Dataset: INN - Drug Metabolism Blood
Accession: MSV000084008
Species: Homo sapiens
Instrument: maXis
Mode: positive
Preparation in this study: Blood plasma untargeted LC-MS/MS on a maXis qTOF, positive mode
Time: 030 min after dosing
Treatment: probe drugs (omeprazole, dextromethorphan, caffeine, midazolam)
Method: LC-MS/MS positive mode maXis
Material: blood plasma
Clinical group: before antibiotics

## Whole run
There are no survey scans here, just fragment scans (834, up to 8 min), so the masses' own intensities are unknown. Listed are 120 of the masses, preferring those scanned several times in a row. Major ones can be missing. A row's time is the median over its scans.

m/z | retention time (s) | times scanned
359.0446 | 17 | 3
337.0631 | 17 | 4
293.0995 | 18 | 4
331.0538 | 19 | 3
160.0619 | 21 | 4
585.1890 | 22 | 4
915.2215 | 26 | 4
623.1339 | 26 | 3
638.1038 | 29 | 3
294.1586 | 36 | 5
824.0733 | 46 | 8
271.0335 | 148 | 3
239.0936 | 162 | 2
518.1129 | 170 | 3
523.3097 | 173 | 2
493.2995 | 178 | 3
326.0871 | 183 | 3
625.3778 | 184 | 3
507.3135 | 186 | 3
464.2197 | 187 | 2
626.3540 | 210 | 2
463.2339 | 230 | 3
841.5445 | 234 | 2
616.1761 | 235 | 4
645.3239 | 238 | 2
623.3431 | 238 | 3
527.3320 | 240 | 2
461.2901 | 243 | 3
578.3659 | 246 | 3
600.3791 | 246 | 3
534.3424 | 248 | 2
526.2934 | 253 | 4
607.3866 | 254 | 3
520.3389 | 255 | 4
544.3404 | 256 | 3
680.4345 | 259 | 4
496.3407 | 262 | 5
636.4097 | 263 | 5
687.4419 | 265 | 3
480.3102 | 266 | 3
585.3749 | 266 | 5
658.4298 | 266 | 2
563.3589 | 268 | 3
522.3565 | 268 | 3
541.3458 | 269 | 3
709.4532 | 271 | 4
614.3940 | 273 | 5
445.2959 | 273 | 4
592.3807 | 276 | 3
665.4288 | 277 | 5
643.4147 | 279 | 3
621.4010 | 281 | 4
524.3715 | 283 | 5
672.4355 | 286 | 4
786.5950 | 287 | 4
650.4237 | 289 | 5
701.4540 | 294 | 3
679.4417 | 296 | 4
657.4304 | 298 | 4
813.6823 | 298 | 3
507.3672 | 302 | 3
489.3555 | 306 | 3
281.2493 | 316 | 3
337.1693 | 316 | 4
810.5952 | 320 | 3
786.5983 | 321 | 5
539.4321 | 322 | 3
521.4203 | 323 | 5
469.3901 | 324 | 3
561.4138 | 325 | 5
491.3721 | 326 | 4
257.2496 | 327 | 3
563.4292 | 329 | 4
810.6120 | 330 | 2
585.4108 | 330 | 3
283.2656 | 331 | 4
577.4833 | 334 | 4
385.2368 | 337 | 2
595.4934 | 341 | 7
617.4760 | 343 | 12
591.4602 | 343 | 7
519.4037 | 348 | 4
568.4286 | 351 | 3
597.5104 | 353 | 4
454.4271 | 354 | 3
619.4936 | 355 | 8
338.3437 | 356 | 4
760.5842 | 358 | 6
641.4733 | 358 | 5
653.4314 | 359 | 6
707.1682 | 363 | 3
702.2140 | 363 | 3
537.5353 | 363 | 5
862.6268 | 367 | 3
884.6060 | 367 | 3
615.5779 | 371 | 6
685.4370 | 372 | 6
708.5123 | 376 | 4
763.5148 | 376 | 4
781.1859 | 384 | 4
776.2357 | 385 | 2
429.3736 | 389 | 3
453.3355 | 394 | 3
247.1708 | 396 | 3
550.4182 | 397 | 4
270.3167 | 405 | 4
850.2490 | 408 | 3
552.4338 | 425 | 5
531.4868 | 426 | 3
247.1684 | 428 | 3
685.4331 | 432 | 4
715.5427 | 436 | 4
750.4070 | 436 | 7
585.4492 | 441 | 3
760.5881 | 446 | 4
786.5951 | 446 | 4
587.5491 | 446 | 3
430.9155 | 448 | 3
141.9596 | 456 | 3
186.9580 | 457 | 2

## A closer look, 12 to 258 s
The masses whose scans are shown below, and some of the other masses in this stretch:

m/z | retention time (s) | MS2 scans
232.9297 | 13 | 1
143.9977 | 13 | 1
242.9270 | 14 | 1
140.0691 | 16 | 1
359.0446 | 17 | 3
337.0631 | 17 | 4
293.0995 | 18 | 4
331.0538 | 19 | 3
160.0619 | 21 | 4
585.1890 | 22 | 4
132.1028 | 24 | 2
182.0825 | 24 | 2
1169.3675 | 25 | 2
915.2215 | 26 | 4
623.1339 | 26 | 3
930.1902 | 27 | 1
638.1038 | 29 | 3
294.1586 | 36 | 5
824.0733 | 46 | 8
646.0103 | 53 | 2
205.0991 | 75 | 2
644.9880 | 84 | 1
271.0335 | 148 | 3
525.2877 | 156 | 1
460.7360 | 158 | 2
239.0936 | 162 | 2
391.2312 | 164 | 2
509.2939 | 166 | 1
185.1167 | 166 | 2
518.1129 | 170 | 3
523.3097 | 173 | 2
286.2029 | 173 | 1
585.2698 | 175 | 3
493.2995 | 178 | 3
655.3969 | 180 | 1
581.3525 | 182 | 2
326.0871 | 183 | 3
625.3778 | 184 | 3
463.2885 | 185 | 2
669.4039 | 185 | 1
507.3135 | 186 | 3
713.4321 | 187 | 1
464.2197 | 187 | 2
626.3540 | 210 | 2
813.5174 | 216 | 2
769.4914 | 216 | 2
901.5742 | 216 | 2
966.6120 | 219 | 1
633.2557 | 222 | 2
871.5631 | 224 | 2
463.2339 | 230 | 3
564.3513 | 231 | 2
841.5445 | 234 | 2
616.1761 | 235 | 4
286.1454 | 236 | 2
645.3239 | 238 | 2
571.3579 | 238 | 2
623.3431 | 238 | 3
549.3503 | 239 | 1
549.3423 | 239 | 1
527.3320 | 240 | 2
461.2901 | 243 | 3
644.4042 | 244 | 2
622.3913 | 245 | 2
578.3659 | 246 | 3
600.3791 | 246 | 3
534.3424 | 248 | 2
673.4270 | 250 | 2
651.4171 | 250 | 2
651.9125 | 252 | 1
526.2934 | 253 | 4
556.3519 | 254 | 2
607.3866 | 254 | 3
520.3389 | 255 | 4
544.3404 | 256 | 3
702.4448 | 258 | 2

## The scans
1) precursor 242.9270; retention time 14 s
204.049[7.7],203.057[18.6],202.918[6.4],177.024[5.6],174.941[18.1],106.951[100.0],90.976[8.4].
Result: Reads as inorganic or metal-containing ion.

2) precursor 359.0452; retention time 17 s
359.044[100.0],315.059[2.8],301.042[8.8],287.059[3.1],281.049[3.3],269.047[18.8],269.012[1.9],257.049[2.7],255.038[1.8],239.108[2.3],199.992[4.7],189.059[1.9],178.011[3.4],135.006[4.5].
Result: Unknown.

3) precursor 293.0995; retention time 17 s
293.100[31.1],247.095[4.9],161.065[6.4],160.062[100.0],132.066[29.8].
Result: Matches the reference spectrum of EDTA. Formula C10H16N2O8, ion [M+H]+, structure O=C(O)CN(CCN(CC(=O)O)CC(=O)O)CC(=O)O.
Assigned peaks:
  293.100: precursor
  247.095: C9H15N2O6+ (loss of CH2O2)
  160.062: C6H10NO4+ from *CCN(CC(=O)O)CC(=O)O
  132.066: C5H10NO3+

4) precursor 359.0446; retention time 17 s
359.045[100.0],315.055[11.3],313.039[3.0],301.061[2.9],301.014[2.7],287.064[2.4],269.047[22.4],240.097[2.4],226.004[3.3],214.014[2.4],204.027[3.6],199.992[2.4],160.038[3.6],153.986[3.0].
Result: Neutral losses: CO2 to 315.055, CH2O2 to 313.039. Tentative formulas, best first: C14H16ClN2O5S+, score 0.15.

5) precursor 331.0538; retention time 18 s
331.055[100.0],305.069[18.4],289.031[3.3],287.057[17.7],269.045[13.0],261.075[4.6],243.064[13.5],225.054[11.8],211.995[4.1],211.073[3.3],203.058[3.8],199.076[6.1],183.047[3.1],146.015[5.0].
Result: Elutes with scan 3, and the two masses fit one molecule, C10H16N2O8, as [M+H]+ there and [M+K]+ here. That would make the ion C10H16KN2O8+.

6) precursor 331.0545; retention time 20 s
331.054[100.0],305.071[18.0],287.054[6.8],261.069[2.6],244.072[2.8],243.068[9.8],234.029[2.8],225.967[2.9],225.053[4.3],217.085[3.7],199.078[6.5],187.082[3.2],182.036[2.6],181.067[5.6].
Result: Elutes with scan 3, and the two masses fit one molecule, C10H16N2O8, as [M+H]+ there and [M+K]+ here. That would make the ion C10H16KN2O8+.

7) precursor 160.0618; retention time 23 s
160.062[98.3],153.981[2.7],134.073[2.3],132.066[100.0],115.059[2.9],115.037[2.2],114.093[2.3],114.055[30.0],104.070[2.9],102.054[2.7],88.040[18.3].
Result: C6H10NO4+; most likely C6H9NO4 as [M+H]+. No structure assigned.
Assigned peaks:
  160.062: precursor
  132.066: C5H10NO3+ (loss of CO)
  114.055: C5H8NO2+ (loss of CH2O2)
  88.040: C3H6NO2+ (loss of C3H4O2)
Candidates, with the chance of each:
  2-(2-oxomorpholin-4-yl)acetic acid, O=C(O)CN1CCOC(=O)C1 as [M+H]+: 0.11
  N-(2-hydroxyethyl)iminodiacetic acid, O=C(O)CN(CCO)CC(=O)O as [M+H-H2O]+: 0.07
  not listed: 0.82

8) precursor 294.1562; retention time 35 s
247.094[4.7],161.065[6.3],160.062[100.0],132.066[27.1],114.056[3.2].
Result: C12H24NO7+; most likely C12H23NO7 as [M+H]+. No structure assigned.
Assigned peaks:
  160.062: C6H10NO4+
  132.066: C5H10NO3+

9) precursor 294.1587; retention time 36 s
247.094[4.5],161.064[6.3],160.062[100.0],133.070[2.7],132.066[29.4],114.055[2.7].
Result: C12H24NO7+; most likely C12H23NO7 as [M+H]+. No structure assigned.
Assigned peaks:
  160.062: C6H10NO4+
  132.066: C5H10NO3+

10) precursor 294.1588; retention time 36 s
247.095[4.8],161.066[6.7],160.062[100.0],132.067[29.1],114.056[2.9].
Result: C12H24NO7+; most likely C12H23NO7 as [M+H]+. No structure assigned.
Assigned peaks:
  160.062: C6H10NO4+
  132.067: C5H10NO3+

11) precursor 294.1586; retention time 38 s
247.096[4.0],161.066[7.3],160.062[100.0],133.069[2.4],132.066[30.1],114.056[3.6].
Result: C12H24NO7+; most likely C12H23NO7 as [M+H]+. No structure assigned. Class: Carboxylic acids and derivatives.
Assigned peaks:
  160.062: C6H10NO4+
  132.066: C5H10NO3+

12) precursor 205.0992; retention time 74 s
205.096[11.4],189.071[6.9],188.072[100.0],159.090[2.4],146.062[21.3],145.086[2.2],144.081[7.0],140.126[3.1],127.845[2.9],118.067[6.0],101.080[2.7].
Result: Likely Tryptophan, NC(Cc1c[nH]c2ccccc12)C(=O)O (C11H12N2O2, [M+H]+). Class: Indoles and derivatives.
Assigned peaks:
  205.096: precursor
  188.072: C11H10NO2+ (loss of NH3)
  146.062: C9H8NO+ (loss of C2H5NO)
  144.081: C10H10N+ (loss of CH3NO2)
  118.067: C8H8N+ from *c1c[nH]c2ccccc12
Candidates for C11H12N2O2 [M+H]+, with the chance of each:
  Tryptophan, NC(Cc1c[nH]c2ccccc12)C(=O)O: 0.83
  not listed: 0.17

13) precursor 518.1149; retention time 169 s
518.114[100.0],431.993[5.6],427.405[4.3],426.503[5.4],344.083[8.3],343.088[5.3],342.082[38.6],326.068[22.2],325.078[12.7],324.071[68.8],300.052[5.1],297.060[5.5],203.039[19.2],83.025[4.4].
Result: [M+H]+ of C24H21ClFN3O7; a weak lead is 1-hydroxymidazolam beta-glucuronide, O=C(O)C1OC(OCc2ncc3n2-c2ccc(Cl)cc2C(c2ccccc2F)=NC3)C(O)C(O)C1O or something close to it.
Assigned peaks:
  518.114: precursor
  342.082: C18H14ClFN3O+

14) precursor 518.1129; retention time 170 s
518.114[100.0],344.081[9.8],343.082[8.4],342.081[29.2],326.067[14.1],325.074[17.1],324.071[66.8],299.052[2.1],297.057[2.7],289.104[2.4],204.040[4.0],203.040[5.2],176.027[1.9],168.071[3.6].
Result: [M+H]+ of C24H21ClFN3O7; a weak lead is 1-hydroxymidazolam beta-glucuronide, O=C(O)C1OC(OCc2ncc3n2-c2ccc(Cl)cc2C(c2ccccc2F)=NC3)C(O)C(O)C1O or something close to it.
Assigned peaks:
  518.114: precursor
  342.081: C18H14ClFN3O+
  203.040: C8H9ClFN2O+

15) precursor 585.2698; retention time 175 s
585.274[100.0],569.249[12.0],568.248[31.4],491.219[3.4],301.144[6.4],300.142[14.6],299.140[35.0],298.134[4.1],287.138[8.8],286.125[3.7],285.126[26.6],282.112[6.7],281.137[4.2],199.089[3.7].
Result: Tentative composition C33H37N4O6+. Class: Tetrapyrroles and derivatives.
Assigned peaks:
  585.274: precursor
  568.248: C33H34N3O6+ (loss of NH3)
  491.219: C28H31N2O6+ (loss of C5H6N2)
  298.134: C20H16N3+
  286.125: C20H16NO+
  199.089: C12H11N2O+

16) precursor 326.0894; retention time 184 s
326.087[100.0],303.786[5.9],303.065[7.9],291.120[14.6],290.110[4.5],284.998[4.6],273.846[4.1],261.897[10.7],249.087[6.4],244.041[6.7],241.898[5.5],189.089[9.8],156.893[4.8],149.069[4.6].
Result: Tentative composition C18H14ClFN3+. A better scan would help confirm this.

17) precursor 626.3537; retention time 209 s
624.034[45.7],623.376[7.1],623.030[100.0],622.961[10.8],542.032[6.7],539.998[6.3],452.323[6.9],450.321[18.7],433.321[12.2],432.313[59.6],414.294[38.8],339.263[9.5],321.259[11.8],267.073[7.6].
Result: Tentative composition C32H52NO11+. Much of the strong signal is not assigned to this ion.

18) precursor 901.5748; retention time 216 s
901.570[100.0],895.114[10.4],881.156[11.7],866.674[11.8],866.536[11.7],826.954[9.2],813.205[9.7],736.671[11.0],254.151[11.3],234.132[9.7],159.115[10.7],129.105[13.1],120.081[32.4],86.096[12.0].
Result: Neutral losses: H2O + NH3 to 866.536. Low-mass fragments fit 86.096 C5H12N+. Commonly read as 86.096 (leucine or isoleucine immonium), though other structures fit.

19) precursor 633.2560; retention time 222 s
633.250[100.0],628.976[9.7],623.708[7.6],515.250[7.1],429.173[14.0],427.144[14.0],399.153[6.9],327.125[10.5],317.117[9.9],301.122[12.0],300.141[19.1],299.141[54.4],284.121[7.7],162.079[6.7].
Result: Tentative composition C33H37N4O9+. The call may need more than this one scan.
Assigned peaks:
  633.250: precursor
  317.117: C21H17O3+

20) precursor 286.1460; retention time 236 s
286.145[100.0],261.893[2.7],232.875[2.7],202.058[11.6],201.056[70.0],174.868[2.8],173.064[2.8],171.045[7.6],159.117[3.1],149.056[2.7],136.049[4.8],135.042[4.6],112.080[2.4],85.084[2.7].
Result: Composition C17H20NO3+; not identified further. A better scan would help confirm this.
Assigned peaks:
  286.145: precursor
  201.056: C12H9O3+ (loss of C5H11N)
  171.045: C11H7O2+
  159.117: C12H15+
  135.042: C8H7O2+

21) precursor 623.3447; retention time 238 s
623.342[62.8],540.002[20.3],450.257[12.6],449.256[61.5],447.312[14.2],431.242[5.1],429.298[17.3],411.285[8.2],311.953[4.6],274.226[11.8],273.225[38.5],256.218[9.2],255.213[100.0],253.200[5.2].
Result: C33H51O11+; most likely C33H50O11 as [M+H]+. No structure assigned. Class: Steroids and steroid derivatives.
Assigned peaks:
  623.342: precursor
  449.256: C25H37O7+
  447.312: C27H43O5+
  431.242: C25H35O6+
  429.298: C27H41O4+
  411.285: C27H39O3+
  255.213: C19H27+
Candidates for C33H50O11 [M+H]+, with the chance of each:
  CC1C2C(CC3C4CCC5CC(OC6OC(C(=O)O)C(O)C(O)C6O)CCC5(C)C4CCC32C)OC12CCC(C(=O)O)CO2 (in silico): 0.12
  not listed: 0.88

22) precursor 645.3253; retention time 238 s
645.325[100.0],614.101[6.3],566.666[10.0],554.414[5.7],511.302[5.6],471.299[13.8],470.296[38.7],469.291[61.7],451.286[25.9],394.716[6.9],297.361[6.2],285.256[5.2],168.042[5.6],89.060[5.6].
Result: Elutes with scan 21, and together they fit one molecule, C33H50O11, as [M+H]+ there and [M+Na]+ here. That would make the ion C33H50NaO11+.
Assigned peaks:
  645.325: precursor
  469.291: C27H42NaO5+
  89.060: C4H9O2+

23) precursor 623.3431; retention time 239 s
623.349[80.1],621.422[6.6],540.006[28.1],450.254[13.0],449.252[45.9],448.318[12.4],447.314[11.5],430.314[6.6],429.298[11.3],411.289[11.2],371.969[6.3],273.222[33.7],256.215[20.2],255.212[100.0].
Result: C33H51O11+; most likely C33H50O11 as [M+H]+. No structure assigned.
Assigned peaks:
  623.349: precursor
  449.252: C25H37O7+
  447.314: C27H43O5+
  429.298: C27H41O4+
  411.289: C27H39O3+
  273.222: C19H29O+
  255.212: C19H27+
Candidates for C33H50O11 [M+H]+, with the chance of each:
  CC1C2C(CC3C4CCC5CC(OC6OC(C(=O)O)C(O)C(O)C6O)CCC5(C)C4CCC32C)OC12CCC(C(=O)O)CO2 (in silico): 0.12
  not listed: 0.88

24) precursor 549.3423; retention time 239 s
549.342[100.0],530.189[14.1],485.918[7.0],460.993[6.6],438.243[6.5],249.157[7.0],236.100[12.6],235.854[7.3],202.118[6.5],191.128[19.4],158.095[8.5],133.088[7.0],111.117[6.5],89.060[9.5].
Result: Low-mass fragments fit 111.117 C8H15+, 89.060 C4H9O2+. Commonly read as 89.060 (polyethylene glycol unit), though other structures fit.

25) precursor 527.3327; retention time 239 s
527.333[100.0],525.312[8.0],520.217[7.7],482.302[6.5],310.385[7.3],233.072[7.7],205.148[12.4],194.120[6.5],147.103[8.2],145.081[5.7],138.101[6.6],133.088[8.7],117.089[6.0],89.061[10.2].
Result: Low-mass fragments fit 89.061 C4H9O2+. Commonly read as 89.061 (polyethylene glycol unit), though other structures fit.

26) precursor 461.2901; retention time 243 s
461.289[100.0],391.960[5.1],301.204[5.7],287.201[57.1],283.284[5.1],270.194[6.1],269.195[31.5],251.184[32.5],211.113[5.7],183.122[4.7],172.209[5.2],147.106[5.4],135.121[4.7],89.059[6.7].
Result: Tentative composition C27H41O6+.
Assigned peaks:
  461.289: precursor
  301.204: C16H29O5+
  287.201: C19H27O2+
  251.184: C12H27O5+
  211.113: C15H15O+

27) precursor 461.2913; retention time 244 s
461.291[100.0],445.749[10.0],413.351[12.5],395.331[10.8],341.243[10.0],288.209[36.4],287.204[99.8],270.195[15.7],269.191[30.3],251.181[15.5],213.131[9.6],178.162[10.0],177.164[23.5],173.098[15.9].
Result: Tentative composition C27H41O6+.

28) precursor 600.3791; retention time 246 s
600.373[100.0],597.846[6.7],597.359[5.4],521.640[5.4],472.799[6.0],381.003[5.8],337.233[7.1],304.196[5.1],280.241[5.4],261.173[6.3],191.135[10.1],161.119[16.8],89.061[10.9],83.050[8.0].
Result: Low-mass fragments fit 89.061 C4H9O2+. Commonly read as 89.061 (polyethylene glycol unit), though other structures fit.

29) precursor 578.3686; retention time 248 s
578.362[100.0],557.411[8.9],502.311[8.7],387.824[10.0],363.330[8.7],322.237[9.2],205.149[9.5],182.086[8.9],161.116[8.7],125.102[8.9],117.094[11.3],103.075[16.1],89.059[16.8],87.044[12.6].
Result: Low-mass fragments fit 89.059 C4H9O2+, 87.044 C4H7O2+. Commonly read as 89.059 (polyethylene glycol unit), though other structures fit.

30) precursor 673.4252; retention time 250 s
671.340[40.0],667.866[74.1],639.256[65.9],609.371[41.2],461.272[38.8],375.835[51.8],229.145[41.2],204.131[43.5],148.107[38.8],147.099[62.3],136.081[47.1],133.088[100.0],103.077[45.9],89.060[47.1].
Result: Low-mass fragments fit 103.077 C5H11O2+, 89.060 C4H9O2+. Commonly read as 89.060 (polyethylene glycol unit), though other structures fit.

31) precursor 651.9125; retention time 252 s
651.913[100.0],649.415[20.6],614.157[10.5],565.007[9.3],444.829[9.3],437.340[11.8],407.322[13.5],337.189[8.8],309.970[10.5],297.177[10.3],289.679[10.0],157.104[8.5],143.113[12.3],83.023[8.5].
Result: Low-mass fragments fit 83.023 C3H3N2O+.

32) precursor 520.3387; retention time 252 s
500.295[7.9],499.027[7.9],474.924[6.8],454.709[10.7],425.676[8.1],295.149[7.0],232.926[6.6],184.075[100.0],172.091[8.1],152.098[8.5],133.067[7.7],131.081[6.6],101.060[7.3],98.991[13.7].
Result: Tentatively the lipid LPC 18:2 (C26H50NO7P, [M+H]+).
Assigned peaks:
  101.060: C5H9O2+

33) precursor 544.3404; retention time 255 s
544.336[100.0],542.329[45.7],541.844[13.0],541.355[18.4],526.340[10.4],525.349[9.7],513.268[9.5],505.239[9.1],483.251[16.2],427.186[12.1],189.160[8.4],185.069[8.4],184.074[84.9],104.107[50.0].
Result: Tentatively the lipid LPC 20:4 (C28H50NO7P, [M+H]+).

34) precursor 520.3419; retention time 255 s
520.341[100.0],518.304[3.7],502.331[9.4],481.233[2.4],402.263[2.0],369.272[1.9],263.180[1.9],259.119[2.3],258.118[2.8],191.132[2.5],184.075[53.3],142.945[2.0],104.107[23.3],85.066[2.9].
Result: [M+H]+ of LPC 18:2, C26H50NO7P (rule-based lipid annotation).
Assigned peaks:
  520.341: precursor
  502.331: C26H49NO6P+ (loss of H2O)
  104.107: C5H14NO+
  85.066: C5H9O+

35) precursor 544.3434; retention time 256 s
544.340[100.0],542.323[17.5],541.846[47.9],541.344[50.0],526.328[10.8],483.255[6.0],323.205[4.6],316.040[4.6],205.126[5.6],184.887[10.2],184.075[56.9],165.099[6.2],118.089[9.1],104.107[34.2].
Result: Fragments are those of a lysophosphatidylcholine. Mass fits LPC 20:4, C28H50NO7P, as [M+H]+.
Assigned peaks:
  544.340: precursor
  526.328: C28H49NO6P+ (loss of H2O)
  104.107: C5H14NO+

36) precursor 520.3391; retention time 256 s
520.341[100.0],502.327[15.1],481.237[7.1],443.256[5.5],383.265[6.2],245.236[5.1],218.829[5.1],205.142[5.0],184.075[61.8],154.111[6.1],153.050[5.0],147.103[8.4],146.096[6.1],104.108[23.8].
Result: Level 3: LPC 18:2 | C26H50NO7P | [M+H]+. Double-bond position and branching are not determined.
Assigned peaks:
  520.341: precursor
  502.327: C26H49NO6P+ (loss of H2O)
  443.256: C23H40O6P+
  205.142: C10H21O4+
  147.103: C7H15O3+
  146.096: C10H12N+
  104.108: C5H14NO+

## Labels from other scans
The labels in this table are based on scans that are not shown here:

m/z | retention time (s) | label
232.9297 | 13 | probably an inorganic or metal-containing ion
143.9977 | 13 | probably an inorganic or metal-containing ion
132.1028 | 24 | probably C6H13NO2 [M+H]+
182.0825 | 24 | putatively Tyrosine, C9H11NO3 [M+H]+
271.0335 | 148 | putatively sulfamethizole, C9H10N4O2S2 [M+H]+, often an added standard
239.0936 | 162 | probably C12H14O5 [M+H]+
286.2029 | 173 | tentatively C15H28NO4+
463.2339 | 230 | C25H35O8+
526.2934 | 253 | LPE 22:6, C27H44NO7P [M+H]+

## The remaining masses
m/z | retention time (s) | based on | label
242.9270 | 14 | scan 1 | probably an inorganic or metal-containing ion
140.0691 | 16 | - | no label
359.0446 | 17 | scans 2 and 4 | no label
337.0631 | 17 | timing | probably [M+2Na-H]+ of the molecule that gives 293.0995 (putatively EDTA), usually a lab contaminant
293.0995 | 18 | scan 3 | putatively EDTA, C10H16N2O8 [M+H]+, usually a lab contaminant
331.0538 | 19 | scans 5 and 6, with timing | probably [M+K]+ of the molecule that gives 293.0995 (putatively EDTA), usually a lab contaminant
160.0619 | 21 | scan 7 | probably C6H9NO4 [M+H]+
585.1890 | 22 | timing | probably [2M+H]+ of the molecule that gives 293.0995 (putatively EDTA), usually a lab contaminant
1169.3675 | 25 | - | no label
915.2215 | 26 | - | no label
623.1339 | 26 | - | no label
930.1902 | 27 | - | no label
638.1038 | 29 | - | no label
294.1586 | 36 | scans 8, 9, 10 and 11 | probably C12H23NO7 [M+H]+
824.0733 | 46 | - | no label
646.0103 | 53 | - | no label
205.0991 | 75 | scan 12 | likely Tryptophan, C11H12N2O2 [M+H]+
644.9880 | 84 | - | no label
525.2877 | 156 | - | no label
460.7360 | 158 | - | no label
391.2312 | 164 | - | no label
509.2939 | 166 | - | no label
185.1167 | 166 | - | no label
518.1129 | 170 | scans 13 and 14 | tentatively 1-hydroxymidazolam beta-glucuronide or an isomer, C24H21ClFN3O7 [M+H]+
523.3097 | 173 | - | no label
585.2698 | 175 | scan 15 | tentatively C33H37N4O6+
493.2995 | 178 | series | probably an ethoxylated polymer, one of a series with steps of C2H4O
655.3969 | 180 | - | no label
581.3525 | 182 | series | probably an ethoxylated polymer, one of a series with steps of C2H4O
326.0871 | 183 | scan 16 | tentatively C18H14ClFN3+
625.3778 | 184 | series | probably an ethoxylated polymer, one of a series with steps of C2H4O
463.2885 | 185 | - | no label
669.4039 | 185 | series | probably an ethoxylated polymer, one of a series with steps of C2H4O
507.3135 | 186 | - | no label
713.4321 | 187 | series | probably an ethoxylated polymer, one of a series with steps of C2H4O
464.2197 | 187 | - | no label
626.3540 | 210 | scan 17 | tentatively C32H52NO11+ (the spectrum may be mixed)
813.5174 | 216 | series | probably an ethoxylated polymer, one of a series with steps of C2H4O
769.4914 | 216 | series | probably an ethoxylated polymer, one of a series with steps of C2H4O
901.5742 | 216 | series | probably an ethoxylated polymer, one of a series with steps of C2H4O
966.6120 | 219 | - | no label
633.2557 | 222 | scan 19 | tentatively C33H37N4O9+
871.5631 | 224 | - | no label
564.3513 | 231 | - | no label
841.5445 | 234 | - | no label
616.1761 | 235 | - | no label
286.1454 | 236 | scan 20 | probably C17H20NO3+
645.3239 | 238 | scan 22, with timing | probably [M+Na]+ of the molecule that gives 623.3431 (C33H50O11)
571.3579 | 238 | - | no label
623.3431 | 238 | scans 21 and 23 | probably C33H50O11 [M+H]+
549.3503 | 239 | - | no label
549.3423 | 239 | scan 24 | no label
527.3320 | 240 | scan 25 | no label
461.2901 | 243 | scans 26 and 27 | tentatively C27H41O6+
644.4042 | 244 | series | probably an ethoxylated polymer, one of a series with steps of C2H4O
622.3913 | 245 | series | probably an ethoxylated polymer, one of a series with steps of C2H4O
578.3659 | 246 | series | probably an ethoxylated polymer, one of a series with steps of C2H4O
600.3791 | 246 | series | probably an ethoxylated polymer, one of a series with steps of C2H4O
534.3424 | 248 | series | probably an ethoxylated polymer, one of a series with steps of C2H4O
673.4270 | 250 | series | probably an ethoxylated polymer, one of a series with steps of C2H4O
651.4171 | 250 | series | probably an ethoxylated polymer, one of a series with steps of C2H4O
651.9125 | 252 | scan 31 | no label
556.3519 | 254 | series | probably an ethoxylated polymer, one of a series with steps of C2H4O
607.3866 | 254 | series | probably an ethoxylated polymer, one of a series with steps of C2H4O
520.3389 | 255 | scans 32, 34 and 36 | LPC 18:2, C26H50NO7P [M+H]+
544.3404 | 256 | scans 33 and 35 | LPC 20:4, C28H50NO7P [M+H]+
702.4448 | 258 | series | probably an ethoxylated polymer, one of a series with steps of C2H4O

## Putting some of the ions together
- At 18 s, 4 masses probably come from one molecule, putatively EDTA (C10H16N2O8), usually a lab contaminant: 293.0995 [M+H]+, 331.0538 [M+K]+, 337.0631 [M+2Na-H]+ and 585.1890 [2M+H]+.
- At 238 s, 2 masses probably come from one molecule, C33H50O11: 623.3431 [M+H]+ and 645.3239 [M+Na]+.